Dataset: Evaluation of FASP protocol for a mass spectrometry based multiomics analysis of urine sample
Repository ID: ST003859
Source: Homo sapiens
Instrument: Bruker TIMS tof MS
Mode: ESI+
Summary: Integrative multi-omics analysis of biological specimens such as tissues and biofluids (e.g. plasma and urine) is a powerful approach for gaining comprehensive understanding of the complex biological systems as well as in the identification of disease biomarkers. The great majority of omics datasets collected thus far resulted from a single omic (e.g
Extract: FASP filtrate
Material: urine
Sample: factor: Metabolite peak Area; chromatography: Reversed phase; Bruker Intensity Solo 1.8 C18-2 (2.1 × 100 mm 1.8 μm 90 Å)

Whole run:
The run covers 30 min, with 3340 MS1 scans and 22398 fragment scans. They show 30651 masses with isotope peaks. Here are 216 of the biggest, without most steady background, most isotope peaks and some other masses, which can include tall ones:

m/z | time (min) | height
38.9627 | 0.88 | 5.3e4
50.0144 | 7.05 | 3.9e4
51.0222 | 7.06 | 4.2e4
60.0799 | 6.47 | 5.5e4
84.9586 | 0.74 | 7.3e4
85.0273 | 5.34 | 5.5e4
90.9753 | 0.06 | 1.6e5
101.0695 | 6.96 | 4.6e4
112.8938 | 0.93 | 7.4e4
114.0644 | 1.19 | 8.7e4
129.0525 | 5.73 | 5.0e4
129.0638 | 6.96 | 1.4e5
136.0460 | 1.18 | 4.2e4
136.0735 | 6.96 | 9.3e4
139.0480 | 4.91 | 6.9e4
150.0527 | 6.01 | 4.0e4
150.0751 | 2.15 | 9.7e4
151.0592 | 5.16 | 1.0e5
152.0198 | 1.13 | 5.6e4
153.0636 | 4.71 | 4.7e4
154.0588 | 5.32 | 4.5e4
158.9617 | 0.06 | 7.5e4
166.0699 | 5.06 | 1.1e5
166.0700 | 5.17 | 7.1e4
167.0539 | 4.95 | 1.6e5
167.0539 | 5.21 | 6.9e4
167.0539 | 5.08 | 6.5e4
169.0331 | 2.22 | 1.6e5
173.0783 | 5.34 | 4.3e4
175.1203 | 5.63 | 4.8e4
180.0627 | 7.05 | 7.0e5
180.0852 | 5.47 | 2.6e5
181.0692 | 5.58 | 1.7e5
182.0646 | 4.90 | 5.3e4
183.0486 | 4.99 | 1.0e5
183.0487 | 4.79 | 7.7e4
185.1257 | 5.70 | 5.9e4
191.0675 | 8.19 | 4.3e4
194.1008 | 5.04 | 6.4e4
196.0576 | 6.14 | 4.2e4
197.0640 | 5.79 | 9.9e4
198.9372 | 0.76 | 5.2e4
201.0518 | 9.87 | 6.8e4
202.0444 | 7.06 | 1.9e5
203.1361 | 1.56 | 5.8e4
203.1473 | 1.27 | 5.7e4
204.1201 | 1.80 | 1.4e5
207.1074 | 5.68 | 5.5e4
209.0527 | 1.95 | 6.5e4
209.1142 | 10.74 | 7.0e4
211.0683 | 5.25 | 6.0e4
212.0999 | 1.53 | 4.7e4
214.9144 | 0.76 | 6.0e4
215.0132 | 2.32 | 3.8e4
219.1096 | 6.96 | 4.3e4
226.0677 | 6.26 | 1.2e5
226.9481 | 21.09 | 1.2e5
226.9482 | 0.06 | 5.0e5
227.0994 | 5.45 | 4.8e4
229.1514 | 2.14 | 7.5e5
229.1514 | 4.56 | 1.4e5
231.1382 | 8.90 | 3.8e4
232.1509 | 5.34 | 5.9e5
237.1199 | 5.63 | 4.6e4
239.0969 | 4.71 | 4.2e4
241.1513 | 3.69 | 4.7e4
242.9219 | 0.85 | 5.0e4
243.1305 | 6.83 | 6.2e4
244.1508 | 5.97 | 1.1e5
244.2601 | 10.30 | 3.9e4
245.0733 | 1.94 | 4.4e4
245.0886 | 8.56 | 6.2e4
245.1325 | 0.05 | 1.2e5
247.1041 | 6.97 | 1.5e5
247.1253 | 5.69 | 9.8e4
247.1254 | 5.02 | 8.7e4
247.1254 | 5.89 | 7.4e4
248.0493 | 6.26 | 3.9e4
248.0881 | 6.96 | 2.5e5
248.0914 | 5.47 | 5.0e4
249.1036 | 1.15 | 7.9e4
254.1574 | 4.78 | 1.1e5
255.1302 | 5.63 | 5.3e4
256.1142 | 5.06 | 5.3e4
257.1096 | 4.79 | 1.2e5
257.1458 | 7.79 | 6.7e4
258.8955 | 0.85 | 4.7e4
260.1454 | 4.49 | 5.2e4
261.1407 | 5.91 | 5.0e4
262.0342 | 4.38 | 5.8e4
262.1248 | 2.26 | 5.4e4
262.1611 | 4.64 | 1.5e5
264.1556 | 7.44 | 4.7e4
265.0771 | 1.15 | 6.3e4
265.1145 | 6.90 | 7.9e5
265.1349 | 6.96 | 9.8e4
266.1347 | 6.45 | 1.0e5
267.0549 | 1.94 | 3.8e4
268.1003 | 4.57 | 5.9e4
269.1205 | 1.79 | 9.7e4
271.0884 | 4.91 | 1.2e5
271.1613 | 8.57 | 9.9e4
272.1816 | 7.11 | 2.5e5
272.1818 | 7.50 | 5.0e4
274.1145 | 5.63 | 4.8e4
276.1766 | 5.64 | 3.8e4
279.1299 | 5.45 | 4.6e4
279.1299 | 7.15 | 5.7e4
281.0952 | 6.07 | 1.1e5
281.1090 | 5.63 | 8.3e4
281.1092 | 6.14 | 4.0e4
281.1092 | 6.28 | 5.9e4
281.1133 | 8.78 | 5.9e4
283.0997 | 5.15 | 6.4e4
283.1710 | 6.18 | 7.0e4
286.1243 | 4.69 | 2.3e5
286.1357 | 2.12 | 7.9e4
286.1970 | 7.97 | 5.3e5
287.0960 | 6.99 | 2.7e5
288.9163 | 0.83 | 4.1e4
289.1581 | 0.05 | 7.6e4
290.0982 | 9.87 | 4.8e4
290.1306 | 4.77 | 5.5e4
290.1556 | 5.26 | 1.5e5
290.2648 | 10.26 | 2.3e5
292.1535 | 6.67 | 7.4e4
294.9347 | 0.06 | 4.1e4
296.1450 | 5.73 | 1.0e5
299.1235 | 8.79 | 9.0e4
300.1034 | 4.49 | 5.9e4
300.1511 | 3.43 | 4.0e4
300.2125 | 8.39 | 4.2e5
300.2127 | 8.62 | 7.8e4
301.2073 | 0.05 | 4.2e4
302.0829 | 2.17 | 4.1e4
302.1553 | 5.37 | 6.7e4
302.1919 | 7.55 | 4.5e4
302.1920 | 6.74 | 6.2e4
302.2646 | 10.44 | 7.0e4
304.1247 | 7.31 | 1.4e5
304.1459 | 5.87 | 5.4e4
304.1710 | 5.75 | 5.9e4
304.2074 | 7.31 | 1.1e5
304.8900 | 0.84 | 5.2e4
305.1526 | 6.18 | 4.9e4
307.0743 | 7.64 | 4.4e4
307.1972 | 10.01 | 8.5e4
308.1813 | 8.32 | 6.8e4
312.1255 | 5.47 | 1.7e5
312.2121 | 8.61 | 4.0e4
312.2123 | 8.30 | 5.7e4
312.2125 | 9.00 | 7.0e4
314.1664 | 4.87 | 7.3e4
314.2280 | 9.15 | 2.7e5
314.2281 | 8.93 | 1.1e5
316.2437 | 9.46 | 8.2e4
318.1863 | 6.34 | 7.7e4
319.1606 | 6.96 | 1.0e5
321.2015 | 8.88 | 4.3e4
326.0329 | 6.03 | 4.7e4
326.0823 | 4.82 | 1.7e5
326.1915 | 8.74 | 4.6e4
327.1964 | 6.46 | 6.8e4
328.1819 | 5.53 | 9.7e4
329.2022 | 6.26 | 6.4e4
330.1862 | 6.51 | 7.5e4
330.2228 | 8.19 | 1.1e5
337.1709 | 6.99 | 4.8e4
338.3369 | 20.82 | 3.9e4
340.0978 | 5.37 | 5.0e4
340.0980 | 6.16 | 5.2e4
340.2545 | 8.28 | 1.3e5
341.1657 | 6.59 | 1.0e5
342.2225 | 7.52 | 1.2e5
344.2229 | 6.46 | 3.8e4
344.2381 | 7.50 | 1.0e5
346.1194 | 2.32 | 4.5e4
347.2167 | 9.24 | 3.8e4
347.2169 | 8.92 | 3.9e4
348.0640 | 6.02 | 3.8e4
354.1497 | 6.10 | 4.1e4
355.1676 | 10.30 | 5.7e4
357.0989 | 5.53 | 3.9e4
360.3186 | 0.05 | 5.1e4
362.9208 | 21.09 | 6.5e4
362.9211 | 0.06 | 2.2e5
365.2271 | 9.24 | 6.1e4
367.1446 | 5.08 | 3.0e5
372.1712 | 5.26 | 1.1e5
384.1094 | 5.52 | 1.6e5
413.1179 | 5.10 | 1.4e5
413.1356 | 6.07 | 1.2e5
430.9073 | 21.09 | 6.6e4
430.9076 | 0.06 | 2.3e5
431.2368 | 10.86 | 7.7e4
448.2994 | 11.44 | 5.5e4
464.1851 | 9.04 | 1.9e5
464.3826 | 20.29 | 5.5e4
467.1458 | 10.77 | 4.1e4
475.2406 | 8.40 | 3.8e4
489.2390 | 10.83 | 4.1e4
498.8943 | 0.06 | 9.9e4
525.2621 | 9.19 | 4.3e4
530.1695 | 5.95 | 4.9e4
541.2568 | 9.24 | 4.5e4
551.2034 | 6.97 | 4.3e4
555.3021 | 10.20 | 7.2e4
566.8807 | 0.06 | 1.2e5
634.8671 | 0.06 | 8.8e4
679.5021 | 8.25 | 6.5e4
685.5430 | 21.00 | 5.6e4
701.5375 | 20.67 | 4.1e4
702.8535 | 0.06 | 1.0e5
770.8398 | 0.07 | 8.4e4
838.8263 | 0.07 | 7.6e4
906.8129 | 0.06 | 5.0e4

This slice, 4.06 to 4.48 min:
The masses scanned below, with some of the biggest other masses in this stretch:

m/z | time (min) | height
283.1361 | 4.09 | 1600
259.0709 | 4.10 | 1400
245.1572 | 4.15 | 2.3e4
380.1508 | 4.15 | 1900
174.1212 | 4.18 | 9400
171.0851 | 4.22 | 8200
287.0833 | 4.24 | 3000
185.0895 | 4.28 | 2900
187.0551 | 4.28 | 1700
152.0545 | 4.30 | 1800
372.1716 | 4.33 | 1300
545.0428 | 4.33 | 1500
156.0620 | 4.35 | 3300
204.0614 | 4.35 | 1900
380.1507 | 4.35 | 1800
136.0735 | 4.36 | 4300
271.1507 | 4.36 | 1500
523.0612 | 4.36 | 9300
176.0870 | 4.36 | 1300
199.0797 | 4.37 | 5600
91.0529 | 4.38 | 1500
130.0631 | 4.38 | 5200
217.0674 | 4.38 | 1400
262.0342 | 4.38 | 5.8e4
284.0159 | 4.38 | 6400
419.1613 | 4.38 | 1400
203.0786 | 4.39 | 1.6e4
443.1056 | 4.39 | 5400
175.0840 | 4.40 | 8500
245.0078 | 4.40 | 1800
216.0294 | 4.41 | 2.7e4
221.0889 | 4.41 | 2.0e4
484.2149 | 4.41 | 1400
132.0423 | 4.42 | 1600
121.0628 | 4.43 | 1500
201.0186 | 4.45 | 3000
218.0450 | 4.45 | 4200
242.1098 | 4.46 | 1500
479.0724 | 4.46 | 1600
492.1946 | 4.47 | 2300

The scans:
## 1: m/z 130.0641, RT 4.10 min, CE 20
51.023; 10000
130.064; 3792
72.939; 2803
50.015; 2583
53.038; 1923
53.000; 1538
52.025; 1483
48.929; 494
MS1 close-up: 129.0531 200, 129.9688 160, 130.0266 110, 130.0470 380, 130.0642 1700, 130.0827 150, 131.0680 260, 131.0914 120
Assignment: The ion is C9H8N+. (p = 1.00).
Fragment ions: m/z 51.023 C4H3+ (loss of C5H5N); m/z 53.038 C4H5+ (loss of C5H3N); m/z 130.064 precursor

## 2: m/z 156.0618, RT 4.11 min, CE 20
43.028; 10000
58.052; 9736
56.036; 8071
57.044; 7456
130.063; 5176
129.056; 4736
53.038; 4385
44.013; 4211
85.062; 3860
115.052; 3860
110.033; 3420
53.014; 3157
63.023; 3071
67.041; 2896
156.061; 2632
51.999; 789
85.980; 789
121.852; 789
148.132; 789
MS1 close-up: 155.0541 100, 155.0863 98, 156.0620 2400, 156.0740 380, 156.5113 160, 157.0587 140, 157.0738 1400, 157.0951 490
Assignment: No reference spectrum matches. No confident formula.

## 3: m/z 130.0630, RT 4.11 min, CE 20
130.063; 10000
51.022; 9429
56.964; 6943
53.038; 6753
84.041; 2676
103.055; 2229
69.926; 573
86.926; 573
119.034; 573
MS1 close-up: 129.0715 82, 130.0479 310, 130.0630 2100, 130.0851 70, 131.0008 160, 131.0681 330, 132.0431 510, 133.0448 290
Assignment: The ion is C9H8N+. This scan alone may not settle the call. (p = 0.98).
Fragment ions: m/z 51.022 C4H3+ (loss of C5H5N); m/z 53.038 C4H5+ (loss of C5H3N); m/z 103.055 C8H7+ (loss of HCN); m/z 130.063 precursor

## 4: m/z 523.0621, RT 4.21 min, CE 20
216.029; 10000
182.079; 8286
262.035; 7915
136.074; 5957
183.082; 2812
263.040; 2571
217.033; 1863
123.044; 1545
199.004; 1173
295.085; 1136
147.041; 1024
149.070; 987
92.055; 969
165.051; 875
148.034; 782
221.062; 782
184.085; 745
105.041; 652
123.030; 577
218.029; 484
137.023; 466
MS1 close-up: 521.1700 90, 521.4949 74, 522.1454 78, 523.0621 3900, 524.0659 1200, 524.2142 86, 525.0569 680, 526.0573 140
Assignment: The ion is C18H23N2O12S2+. (p = 0.99). Likely class: Carboxylic acids and derivatives.
Fragment ions: m/z 123.044 C7H7O2+; m/z 136.074 C8H10NO+; m/z 137.023 C7H5O3+; m/z 147.041 C4H7N2O4+; m/z 149.070 C8H9N2O+; m/z 182.079 C9H12NO3+

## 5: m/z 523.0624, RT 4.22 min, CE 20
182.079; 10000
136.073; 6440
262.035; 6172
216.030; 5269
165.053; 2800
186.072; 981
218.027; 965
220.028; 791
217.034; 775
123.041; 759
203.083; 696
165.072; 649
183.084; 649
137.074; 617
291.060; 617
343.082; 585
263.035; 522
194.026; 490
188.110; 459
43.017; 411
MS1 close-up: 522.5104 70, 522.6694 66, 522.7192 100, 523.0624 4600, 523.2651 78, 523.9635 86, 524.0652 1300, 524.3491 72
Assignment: The ion is C18H23N2O12S2+. (p = 0.99). Likely class: Carboxylic acids and derivatives.
Fragment ions: m/z 43.017 C2H3O+; m/z 123.041 C2H7N2O4+; m/z 165.053 C9H9O3+; m/z 165.072 C10H13S+; m/z 182.079 C9H12NO3+; m/z 188.110 C9H18NOS+; m/z 194.026 C9H8NO2S+

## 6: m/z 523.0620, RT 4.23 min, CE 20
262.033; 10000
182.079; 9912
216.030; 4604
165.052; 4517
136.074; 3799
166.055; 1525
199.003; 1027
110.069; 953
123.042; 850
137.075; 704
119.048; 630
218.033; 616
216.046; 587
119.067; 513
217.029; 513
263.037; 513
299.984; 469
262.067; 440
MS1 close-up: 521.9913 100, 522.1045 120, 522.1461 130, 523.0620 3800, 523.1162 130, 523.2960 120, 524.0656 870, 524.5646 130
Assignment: The ion is C18H23N2O12S2+. (p = 0.99). Likely class: Carboxylic acids and derivatives.
Fragment ions: m/z 119.048 C8H7O+; m/z 123.042 C7H7O2+; m/z 136.074 C8H10NO+; m/z 182.079 C9H12NO3+; m/z 216.046 C12H10NOS+; m/z 299.984 C7H10NO8S2+

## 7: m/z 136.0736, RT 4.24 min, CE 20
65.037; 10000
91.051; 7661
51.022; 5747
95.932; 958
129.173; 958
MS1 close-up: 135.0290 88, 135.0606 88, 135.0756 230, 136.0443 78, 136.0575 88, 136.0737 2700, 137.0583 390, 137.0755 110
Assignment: The ion is C8H10NO+. (p = 1.00).
Fragment ions: m/z 51.022 C4H3+ (loss of C4H7NO); m/z 65.037 C5H5+ (loss of C3H5NO)

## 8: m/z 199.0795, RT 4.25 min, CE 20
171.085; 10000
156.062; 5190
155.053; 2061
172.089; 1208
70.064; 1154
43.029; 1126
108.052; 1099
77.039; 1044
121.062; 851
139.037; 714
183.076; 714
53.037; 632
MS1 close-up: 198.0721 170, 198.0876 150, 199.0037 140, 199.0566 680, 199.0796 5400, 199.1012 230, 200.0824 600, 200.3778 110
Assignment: Ion C7H11N4O3+, likely [M+H]+ of C7H10N4O3; structure open. (p = 0.90).
Possible structures for C7H10N4O3 [M+H]+ (probability): N-(2-amino-4,6-dimethoxypyrimidin-5-yl)formamide, COc1nc(N)nc(OC)c1NC=O 0.10; 6-Amino-5-(N-methylformylamino)-1-methyluracil, CN(C=O)c1c(N)n(C)c(=O)[nH]c1=O 0.03; not listed 0.87
Fragment ions: m/z 53.037 C4H5+; m/z 70.064 C4H8N+; m/z 171.085 C6H11N4O2+ (loss of CO)

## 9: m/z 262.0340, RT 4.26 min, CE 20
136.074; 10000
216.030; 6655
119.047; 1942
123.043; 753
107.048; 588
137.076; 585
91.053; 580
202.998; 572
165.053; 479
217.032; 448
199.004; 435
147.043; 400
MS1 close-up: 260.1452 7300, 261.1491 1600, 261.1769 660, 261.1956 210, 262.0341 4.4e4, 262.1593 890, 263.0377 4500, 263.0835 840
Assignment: [M+H]+ of C9H11NO6S, probably tyrosine O-sulfate, NC(Cc1ccc(OS(=O)(=O)O)cc1)C(=O)O. (p = 0.76). Likely class: Carboxylic acids and derivatives.
Possible structures for C9H11NO6S [M+H]+ (probability): tyrosine O-sulfate, NC(Cc1ccc(OS(=O)(=O)O)cc1)C(=O)O 0.76; not listed 0.24
Fragment ions: m/z 91.053 C7H7+ benzyl/tropylium; m/z 107.048 C7H7O+ hydroxybenzyl; m/z 119.047 C8H7O+; m/z 123.043 C7H7O2+; m/z 136.074 C8H10NO+ tyrosine immonium; m/z 165.053 C9H9O3+ (loss of H3NO3S); m/z 199.004 C8H7O4S+ (loss of CH5NO2); m/z 202.998 C7H7O5S+ (loss of C2H5NO); m/z 216.030 C8H10NO4S+ (loss of CH2O2)

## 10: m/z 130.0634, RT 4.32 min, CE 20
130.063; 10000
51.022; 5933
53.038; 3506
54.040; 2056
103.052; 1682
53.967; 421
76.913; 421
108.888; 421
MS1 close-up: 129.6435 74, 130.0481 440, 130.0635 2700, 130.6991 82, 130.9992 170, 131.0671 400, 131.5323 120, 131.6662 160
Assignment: The ion is C9H8N+. (p = 1.00).
Fragment ions: m/z 51.022 C4H3+ (loss of C5H5N); m/z 53.038 C4H5+ (loss of C5H3N); m/z 103.052 C8H7+ (loss of HCN); m/z 130.063 precursor

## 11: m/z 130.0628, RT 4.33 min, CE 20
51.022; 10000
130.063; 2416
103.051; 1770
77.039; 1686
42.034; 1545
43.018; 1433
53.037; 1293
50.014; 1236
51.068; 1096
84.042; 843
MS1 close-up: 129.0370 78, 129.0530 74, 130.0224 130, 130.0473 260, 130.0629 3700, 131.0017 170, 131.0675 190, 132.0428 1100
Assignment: Ion C9H8N+, likely [M+H]+ of C9H7N; structure open. This scan alone may not settle the call. (p = 0.79).
Possible structures (probability): Quinoline, c1ccc2ncccc2c1 as [M+H]+ 0.45; Isoquinoline, c1ccc2cnccc2c1 as [M+H]+ 0.05; pentacyclo[5.1.0.02,4.03,5.06,8]octane-3-carbonitrile, N#CC12C3C4C5C4C5C1C32 as [M+H]+ 0.04; Quinolizinium, c1cc[n+]2ccccc2c1 as [M]+ 0.04; not listed 0.42
Fragment ions: m/z 42.034 C2H4N+ (loss of C7H4); m/z 51.022 C4H3+ (loss of C5H5N); m/z 53.037 C4H5+ (loss of C5H3N); m/z 77.039 C6H5+ (loss of C3H3N); m/z 130.063 precursor

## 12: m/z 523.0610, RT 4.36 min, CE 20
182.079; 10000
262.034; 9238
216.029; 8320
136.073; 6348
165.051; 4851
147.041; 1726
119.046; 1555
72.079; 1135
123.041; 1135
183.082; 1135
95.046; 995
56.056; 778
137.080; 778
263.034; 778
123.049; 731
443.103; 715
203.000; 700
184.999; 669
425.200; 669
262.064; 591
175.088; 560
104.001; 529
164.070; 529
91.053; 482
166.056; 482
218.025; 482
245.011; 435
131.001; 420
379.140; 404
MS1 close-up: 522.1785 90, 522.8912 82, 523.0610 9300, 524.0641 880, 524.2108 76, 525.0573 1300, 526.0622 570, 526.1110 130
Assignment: Appears at about the same time as scan 9, and together they fit one molecule, C9H11NO6S, as [M+H]+ there and [2M+H]+ here. So this ion is probably C18H23N2O12S2+.
Fragment ions: m/z 72.079 C4H10N+; m/z 91.053 C7H7+; m/z 119.046 C3H7N2O3+; m/z 123.041 C2H7N2O4+; m/z 137.080 C5H13O4+; m/z 164.070 C9H10NO2+; m/z 175.088 C7H15N2OS+; m/z 182.079 C9H12NO3+; m/z 184.999 C6H5N2O3S+; m/z 203.000 C7H7O5S+

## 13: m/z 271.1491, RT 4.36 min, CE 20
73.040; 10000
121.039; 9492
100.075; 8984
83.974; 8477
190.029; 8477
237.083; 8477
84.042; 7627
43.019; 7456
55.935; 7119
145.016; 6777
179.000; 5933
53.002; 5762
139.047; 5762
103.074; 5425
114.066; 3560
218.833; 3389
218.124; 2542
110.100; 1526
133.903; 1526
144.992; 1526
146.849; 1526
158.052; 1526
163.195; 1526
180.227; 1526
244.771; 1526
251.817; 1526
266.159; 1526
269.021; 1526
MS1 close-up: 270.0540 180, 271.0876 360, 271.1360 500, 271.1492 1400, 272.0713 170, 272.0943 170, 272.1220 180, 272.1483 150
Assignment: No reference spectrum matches. No confident formula. Small ions: 73.040 C2H5N2O+, 43.019 C2H3O+.

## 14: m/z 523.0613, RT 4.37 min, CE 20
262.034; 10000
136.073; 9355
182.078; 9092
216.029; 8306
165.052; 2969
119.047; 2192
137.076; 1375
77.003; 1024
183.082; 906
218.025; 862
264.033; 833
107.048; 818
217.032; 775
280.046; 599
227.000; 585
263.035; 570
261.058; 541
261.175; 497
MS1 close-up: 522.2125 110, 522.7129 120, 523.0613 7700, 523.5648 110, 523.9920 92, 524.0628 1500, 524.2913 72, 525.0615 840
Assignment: Elutes with scan 9, and the two masses fit one molecule, C9H11NO6S, as [M+H]+ there and [2M+H]+ here. That would make the ion C18H23N2O12S2+.
Fragment ions: m/z 107.048 C7H7O+; m/z 119.047 C8H7O+; m/z 136.073 C8H10NO+; m/z 182.078 C9H12NO3+

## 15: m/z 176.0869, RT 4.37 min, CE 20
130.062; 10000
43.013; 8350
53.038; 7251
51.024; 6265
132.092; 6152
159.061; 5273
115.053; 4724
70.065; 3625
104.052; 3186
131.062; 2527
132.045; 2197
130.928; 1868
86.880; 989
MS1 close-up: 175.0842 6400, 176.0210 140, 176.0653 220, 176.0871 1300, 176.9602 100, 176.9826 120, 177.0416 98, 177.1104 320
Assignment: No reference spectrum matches. No confident formula. Neutral losses: NH3 to 159.061. Small ions: 70.065 C4H8N+.

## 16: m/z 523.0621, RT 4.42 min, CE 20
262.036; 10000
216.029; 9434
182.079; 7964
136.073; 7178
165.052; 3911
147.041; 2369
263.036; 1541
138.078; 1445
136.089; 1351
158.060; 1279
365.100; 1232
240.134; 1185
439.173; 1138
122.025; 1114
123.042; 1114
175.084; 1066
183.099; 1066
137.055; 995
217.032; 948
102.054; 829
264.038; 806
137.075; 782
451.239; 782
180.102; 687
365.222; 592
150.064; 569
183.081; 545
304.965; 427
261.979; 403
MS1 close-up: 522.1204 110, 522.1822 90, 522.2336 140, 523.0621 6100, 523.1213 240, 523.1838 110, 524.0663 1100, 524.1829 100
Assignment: Appears at about the same time as scan 9, and together they fit one molecule, C9H11NO6S, as [M+H]+ there and [2M+H]+ here. The ion is then C18H23N2O12S2+.
Fragment ions: m/z 102.054 C4H8NO2+; m/z 122.025 C3H8NO2S+; m/z 123.042 C7H7O2+; m/z 137.055 C3H9N2O4+; m/z 147.041 C9H7O2+; m/z 158.060 C10H8NO+; m/z 175.084 C10H11N2O+; m/z 180.102 C10H14NO2+; m/z 182.079 C9H12NO3+; m/z 183.099 C10H15O3+

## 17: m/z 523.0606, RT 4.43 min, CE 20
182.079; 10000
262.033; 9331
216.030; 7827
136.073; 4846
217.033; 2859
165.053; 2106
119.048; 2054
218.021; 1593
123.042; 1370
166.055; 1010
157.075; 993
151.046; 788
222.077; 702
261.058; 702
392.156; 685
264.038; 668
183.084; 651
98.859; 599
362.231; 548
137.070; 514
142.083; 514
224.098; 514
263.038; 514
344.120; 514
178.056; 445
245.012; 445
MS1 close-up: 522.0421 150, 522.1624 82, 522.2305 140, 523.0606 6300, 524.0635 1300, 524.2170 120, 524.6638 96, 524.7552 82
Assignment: Appears at about the same time as scan 9, and together they fit one molecule, C9H11NO6S, as [M+H]+ there and [2M+H]+ here. That would make the ion C18H23N2O12S2+.
Fragment ions: m/z 119.048 C8H7O+; m/z 123.042 C7H7O2+; m/z 137.070 C7H9N2O+; m/z 157.075 C10H9N2+; m/z 165.053 C9H9O3+; m/z 182.079 C9H12NO3+

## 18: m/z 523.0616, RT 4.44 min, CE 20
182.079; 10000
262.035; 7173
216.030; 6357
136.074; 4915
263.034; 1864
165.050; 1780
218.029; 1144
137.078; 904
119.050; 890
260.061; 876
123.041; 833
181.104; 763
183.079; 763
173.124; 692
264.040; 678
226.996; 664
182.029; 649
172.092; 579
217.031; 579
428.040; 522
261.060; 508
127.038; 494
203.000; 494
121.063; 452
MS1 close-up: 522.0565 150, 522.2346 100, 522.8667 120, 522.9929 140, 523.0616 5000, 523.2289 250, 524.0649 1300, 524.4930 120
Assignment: Elutes with scan 9, and the two masses fit one molecule, C9H11NO6S, as [M+H]+ there and [2M+H]+ here. The ion is then C18H23N2O12S2+.
Fragment ions: m/z 119.050 C8H7O+; m/z 121.063 C8H9O+; m/z 127.038 C6H7O3+; m/z 136.074 C8H10NO+; m/z 181.104 C11H17S+; m/z 182.079 C9H12NO3+

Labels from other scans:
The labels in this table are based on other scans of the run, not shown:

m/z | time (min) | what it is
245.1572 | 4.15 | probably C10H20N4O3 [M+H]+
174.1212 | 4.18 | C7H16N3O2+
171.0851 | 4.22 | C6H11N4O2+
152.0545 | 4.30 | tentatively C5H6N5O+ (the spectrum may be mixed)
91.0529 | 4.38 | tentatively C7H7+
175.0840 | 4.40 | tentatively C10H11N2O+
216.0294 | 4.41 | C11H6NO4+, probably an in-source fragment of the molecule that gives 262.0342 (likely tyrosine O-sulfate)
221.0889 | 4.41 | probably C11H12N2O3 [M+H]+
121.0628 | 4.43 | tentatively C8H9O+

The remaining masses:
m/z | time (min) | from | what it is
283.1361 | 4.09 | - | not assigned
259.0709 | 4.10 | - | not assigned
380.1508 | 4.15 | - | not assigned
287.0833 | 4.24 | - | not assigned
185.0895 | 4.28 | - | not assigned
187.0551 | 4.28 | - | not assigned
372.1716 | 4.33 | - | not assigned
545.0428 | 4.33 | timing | probably [2M+Na]+ of the molecule that gives 262.0342 (likely tyrosine O-sulfate)
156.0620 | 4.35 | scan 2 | not assigned
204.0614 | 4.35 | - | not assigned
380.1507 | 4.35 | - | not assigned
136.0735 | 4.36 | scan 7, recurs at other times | C8H10NO+ (perhaps background, or a peak's tail)
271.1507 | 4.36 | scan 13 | not assigned
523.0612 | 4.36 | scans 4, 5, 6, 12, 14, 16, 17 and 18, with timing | probably [2M+H]+ of the molecule that gives 262.0342 (likely tyrosine O-sulfate)
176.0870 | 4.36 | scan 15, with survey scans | probably an isotope peak of 175.0840
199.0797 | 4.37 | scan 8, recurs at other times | probably C7H10N4O3 [M+H]+ (perhaps background, or a peak's tail)
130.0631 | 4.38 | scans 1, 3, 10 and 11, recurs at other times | probably C9H7N [M+H]+ (perhaps background, or a peak's tail)
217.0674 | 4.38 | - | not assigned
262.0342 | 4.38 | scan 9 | likely tyrosine O-sulfate, C9H11NO6S [M+H]+
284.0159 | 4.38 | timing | probably [M+Na]+ of the molecule that gives 262.0342 (likely tyrosine O-sulfate)
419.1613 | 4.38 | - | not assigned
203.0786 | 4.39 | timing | probably [M+H-H2O]+ of the molecule that gives 221.0889 (C11H12N2O3)
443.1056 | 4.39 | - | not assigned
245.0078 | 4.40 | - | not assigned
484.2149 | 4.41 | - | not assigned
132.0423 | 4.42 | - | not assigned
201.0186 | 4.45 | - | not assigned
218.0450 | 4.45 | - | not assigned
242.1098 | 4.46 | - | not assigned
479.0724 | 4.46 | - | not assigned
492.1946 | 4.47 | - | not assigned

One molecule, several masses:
- At 4.38 min, 5 masses probably come from one molecule, likely tyrosine O-sulfate (C9H11NO6S): 262.0342 [M+H]+, 284.0159 [M+Na]+, 523.0612 [2M+H]+, 545.0428 [2M+Na]+ and 216.0294 fragment.
- At 4.41 min, 2 masses probably come from one molecule, C11H12N2O3: 221.0889 [M+H]+ and 203.0786 [M+H-H2O]+.